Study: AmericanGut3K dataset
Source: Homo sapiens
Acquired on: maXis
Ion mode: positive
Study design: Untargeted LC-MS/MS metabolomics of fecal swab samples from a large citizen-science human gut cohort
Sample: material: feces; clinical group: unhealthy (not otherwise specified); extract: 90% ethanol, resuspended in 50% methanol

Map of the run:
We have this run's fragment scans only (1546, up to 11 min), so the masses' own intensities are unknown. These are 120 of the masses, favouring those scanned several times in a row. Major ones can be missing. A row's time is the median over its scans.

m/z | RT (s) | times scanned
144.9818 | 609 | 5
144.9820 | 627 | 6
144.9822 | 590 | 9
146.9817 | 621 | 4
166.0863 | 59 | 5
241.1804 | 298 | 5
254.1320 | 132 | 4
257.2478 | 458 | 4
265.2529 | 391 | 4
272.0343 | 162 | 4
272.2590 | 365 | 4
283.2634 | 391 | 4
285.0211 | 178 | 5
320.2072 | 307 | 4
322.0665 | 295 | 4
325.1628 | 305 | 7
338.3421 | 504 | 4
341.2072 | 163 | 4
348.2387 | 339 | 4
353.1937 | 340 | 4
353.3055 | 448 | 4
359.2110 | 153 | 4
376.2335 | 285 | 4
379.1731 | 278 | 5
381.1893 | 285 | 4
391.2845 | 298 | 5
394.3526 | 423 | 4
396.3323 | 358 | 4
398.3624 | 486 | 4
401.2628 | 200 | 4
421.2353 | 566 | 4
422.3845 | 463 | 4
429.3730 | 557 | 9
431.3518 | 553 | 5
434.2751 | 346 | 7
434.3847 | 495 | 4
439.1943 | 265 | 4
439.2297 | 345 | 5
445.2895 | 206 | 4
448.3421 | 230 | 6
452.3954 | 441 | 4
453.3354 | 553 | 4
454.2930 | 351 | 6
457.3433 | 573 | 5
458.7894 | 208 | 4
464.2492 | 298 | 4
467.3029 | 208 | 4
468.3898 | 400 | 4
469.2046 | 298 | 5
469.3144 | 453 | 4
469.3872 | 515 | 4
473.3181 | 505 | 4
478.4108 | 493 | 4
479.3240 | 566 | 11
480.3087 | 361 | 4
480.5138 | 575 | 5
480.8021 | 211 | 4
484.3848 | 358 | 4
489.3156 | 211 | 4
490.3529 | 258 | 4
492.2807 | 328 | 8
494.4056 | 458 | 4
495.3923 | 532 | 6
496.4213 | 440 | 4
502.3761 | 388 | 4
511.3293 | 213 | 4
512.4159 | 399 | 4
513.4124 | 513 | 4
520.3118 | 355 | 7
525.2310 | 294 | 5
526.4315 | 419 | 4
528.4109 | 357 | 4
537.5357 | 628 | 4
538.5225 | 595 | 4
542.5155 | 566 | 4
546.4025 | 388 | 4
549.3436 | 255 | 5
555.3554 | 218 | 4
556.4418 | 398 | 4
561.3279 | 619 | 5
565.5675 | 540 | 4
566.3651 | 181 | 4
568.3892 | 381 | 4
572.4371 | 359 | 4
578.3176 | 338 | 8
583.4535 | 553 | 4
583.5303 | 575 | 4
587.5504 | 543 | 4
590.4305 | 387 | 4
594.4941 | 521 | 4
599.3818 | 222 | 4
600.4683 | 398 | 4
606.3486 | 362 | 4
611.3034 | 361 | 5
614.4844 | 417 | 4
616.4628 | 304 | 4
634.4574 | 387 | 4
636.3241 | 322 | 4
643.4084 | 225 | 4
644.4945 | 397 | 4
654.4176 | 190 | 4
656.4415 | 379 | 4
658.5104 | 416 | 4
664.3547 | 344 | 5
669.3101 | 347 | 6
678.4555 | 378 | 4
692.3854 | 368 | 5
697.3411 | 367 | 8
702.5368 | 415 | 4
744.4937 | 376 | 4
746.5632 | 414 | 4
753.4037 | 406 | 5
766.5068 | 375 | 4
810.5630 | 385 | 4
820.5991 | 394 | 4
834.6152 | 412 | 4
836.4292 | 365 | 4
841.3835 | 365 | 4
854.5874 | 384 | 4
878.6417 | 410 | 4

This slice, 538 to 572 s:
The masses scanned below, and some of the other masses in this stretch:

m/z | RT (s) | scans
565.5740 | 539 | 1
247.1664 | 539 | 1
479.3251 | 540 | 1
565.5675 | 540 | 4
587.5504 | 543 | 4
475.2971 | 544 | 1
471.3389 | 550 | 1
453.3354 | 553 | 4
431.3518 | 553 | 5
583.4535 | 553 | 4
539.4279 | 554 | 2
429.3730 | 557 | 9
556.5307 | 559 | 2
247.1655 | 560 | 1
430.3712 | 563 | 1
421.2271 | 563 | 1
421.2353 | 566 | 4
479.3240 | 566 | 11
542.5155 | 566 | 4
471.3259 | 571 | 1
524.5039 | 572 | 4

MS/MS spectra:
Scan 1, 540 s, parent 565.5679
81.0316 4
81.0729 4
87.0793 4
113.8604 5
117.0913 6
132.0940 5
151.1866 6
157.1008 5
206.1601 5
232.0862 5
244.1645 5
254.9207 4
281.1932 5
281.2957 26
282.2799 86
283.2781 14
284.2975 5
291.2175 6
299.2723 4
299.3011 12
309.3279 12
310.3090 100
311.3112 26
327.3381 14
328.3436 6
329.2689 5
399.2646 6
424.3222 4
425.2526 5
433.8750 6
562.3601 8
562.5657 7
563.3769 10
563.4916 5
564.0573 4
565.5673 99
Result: Ion formula probably C36H73N2O2+.
Peak assignments:
m/z 565.5673 C36H73N2O2+ (precursor)
m/z 327.3381 C20H43N2O+
m/z 310.3090 C20H40NO+
m/z 299.2723 C22H35+
m/z 282.2799 C18H36NO+
m/z 281.2957 C18H37N2+
m/z 157.1008 C12H13+
m/z 117.0913 C6H13O2+
Possible structures for C36H72N2O2 [M+H]+ (probability):
N-[2-(hexadecanoylamino)ethyl]octadecanamide, CCCCCCCCCCCCCCCCCC(=O)NCCNC(=O)CCCCCCCCCCCCCCC, p=19%
N-[4-(hexadecanoylamino)butyl]hexadecanamide, CCCCCCCCCCCCCCCC(=O)NCCCCNC(=O)CCCCCCCCCCCCCCC, p=10%
something else, p=71%

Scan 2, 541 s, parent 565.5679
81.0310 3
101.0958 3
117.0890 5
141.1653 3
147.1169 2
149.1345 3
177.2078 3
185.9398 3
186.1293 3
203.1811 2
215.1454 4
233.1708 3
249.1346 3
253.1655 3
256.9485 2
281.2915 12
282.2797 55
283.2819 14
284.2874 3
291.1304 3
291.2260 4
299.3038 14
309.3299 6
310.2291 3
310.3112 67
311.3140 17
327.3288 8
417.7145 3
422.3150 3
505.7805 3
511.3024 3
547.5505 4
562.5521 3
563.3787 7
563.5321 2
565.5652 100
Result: Ion formula probably C36H73N2O2+.
Peak assignments:
m/z 565.5652 C36H73N2O2+ (precursor)
m/z 310.3112 C20H40NO+
m/z 299.3038 C18H39N2O+
m/z 282.2797 C18H36NO+
m/z 101.0958 C6H13O+
Possible structures for C36H72N2O2 [M+H]+ (probability):
N-[2-(hexadecanoylamino)ethyl]octadecanamide, CCCCCCCCCCCCCCCCCC(=O)NCCNC(=O)CCCCCCCCCCCCCCC, p=20%
N-[4-(hexadecanoylamino)butyl]hexadecanamide, CCCCCCCCCCCCCCCC(=O)NCCCCNC(=O)CCCCCCCCCCCCCCC, p=4%
something else, p=76%

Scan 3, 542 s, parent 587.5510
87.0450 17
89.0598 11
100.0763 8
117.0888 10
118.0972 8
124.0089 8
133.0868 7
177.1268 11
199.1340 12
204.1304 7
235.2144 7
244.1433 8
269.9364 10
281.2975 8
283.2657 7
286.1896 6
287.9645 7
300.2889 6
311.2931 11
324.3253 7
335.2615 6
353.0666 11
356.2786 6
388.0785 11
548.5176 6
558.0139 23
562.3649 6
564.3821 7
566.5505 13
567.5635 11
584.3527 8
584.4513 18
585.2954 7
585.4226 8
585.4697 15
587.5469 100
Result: Ion formula probably C36H72N2NaO2+. Another ion of the same compound would help confirm this.

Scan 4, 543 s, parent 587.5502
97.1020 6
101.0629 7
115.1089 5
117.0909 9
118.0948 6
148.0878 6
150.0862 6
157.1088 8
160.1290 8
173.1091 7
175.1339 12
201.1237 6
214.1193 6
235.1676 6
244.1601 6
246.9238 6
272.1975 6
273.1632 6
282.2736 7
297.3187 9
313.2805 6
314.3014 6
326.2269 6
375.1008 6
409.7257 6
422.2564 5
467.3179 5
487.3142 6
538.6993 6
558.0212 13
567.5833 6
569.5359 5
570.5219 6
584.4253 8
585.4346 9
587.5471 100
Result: Ion formula probably C36H72N2NaO2+. Another ion of the same compound would help confirm this.

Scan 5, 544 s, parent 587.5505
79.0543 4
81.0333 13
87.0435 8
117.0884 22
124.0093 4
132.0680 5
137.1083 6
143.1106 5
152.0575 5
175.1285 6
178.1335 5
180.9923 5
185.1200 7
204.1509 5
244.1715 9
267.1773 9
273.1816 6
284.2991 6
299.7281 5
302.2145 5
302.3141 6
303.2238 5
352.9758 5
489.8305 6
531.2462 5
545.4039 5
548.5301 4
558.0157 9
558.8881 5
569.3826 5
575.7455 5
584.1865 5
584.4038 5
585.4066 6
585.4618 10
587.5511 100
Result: Ion formula probably C36H72N2NaO2+. Another ion of the same compound would help confirm this.

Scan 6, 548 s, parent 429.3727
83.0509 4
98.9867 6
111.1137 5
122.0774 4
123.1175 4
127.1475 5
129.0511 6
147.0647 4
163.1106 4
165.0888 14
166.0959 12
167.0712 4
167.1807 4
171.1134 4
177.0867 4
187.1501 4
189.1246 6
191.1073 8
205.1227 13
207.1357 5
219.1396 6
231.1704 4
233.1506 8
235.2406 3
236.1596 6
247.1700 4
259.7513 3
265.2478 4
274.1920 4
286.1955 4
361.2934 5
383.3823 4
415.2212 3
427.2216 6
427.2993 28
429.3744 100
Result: Low-mass fragments fit 127.1475 C9H19+, 123.1175 C9H15+.

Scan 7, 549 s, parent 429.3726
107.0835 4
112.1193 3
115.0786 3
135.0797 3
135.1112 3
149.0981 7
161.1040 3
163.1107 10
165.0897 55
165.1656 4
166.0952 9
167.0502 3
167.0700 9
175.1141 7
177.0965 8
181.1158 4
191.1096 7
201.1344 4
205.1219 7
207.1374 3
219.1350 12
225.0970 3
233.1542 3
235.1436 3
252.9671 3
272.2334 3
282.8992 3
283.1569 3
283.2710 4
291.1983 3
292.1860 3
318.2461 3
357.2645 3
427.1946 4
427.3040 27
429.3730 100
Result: Composition C29H49O2+; not identified further.

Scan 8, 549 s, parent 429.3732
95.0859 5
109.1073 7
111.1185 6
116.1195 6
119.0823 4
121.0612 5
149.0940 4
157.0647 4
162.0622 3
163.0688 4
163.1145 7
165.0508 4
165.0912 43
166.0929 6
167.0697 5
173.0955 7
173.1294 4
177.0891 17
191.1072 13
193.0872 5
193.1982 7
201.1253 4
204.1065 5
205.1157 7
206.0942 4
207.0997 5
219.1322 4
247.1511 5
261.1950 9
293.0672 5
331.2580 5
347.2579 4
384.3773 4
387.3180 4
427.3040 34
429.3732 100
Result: Ion formula probably C29H49O2+.

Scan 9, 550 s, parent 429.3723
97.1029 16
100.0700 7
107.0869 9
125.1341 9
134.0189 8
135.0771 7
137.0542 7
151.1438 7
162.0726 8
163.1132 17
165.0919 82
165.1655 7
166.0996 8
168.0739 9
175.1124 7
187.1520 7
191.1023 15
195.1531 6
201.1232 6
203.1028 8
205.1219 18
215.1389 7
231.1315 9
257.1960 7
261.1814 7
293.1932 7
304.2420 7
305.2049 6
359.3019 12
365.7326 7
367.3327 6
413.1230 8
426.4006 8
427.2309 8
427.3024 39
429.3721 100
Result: Composition C29H49O2+; not identified further.

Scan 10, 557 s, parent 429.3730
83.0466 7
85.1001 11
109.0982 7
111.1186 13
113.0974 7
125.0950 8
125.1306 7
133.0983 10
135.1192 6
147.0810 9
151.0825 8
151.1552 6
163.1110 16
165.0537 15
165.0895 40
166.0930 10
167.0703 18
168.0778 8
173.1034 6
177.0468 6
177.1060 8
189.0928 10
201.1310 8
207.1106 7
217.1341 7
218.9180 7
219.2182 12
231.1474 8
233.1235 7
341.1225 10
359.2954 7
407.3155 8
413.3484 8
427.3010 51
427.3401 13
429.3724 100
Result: Ion formula probably C29H49O2+.

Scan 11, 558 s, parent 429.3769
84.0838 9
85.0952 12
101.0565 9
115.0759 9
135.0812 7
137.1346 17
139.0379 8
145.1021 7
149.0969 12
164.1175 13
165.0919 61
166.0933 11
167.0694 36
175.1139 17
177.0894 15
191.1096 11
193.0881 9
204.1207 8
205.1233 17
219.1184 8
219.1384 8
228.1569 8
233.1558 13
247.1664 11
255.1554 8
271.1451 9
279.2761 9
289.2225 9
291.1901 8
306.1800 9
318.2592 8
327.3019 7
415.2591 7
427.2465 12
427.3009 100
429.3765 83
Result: Low-mass fragments fit 164.1175 C9H14N3+, 135.0812 C9H11O+, 115.0759 C6H11O2+.

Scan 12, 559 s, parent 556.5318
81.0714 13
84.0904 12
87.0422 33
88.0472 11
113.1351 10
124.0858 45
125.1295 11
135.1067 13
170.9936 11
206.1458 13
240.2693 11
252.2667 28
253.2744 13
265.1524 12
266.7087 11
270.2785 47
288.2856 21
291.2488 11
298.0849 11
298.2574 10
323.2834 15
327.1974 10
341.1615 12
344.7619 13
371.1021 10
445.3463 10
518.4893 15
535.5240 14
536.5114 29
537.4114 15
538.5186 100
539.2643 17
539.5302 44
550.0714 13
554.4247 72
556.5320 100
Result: Likely formula C34H69NO4 ([M+H]+, ion C34H70NO4+).

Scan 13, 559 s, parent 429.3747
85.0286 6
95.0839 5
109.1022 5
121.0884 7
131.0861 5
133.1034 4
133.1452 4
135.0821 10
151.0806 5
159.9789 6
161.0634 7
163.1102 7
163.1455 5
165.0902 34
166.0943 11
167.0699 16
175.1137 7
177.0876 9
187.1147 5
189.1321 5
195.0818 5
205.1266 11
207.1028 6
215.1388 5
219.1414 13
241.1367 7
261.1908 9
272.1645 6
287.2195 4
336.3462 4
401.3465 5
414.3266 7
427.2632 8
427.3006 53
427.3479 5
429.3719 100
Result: Composition C29H49O2+; not identified further. A better scan would help confirm this.

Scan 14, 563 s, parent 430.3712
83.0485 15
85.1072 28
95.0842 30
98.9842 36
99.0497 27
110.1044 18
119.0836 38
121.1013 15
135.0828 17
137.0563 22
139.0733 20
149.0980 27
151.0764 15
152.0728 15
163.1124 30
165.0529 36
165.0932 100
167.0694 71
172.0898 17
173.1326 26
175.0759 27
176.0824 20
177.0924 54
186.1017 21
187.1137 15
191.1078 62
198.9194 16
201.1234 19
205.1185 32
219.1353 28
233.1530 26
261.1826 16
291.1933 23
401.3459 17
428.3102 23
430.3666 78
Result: Low-mass fragments fit 173.1326 C13H17+, 163.1124 C11H15O+, 121.1013 C9H13+.

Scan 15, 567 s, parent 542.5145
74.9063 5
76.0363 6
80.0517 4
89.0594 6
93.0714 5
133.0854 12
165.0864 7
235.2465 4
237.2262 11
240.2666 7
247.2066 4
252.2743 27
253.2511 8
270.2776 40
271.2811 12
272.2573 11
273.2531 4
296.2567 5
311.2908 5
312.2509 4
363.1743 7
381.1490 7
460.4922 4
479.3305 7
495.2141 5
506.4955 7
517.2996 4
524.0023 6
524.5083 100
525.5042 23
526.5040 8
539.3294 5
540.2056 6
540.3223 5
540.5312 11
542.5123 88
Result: Composition C33H68NO4+; not identified further.

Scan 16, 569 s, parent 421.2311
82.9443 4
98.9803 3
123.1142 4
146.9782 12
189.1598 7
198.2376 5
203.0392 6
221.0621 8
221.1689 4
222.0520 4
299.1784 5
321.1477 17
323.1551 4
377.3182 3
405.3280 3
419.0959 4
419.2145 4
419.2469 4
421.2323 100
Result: Composition C18H39NaO7P+; not identified further.

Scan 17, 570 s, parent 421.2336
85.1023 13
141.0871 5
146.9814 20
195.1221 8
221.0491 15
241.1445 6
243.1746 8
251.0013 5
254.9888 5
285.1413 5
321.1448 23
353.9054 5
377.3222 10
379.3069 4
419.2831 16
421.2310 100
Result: Likely Tri(butoxyethyl)phosphate, CCCCOCCOP(=O)(OCCOCCCC)OCCOCCCC (C18H39O7P, [M+Na]+).

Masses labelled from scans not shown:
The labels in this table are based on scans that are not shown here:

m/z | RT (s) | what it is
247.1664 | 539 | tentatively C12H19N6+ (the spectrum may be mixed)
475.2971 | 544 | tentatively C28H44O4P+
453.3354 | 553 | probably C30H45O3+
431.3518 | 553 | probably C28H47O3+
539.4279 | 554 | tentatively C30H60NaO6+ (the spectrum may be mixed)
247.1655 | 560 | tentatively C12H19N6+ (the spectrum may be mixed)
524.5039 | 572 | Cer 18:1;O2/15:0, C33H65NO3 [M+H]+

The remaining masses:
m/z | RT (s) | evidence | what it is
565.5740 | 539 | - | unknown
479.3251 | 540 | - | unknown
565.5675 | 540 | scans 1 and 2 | tentatively C36H73N2O2+
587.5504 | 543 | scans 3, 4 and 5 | tentatively C36H72N2NaO2+
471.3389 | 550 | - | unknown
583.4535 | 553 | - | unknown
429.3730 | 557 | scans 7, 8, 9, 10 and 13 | probably C29H49O2+
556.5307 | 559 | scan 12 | probably C34H69NO4 [M+H]+
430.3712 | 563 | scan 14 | unknown
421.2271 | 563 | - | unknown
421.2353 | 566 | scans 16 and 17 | likely Tri(butoxyethyl)phosphate, C18H39O7P [M+Na]+, usually a lab contaminant
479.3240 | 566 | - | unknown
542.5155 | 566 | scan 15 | probably C33H68NO4+
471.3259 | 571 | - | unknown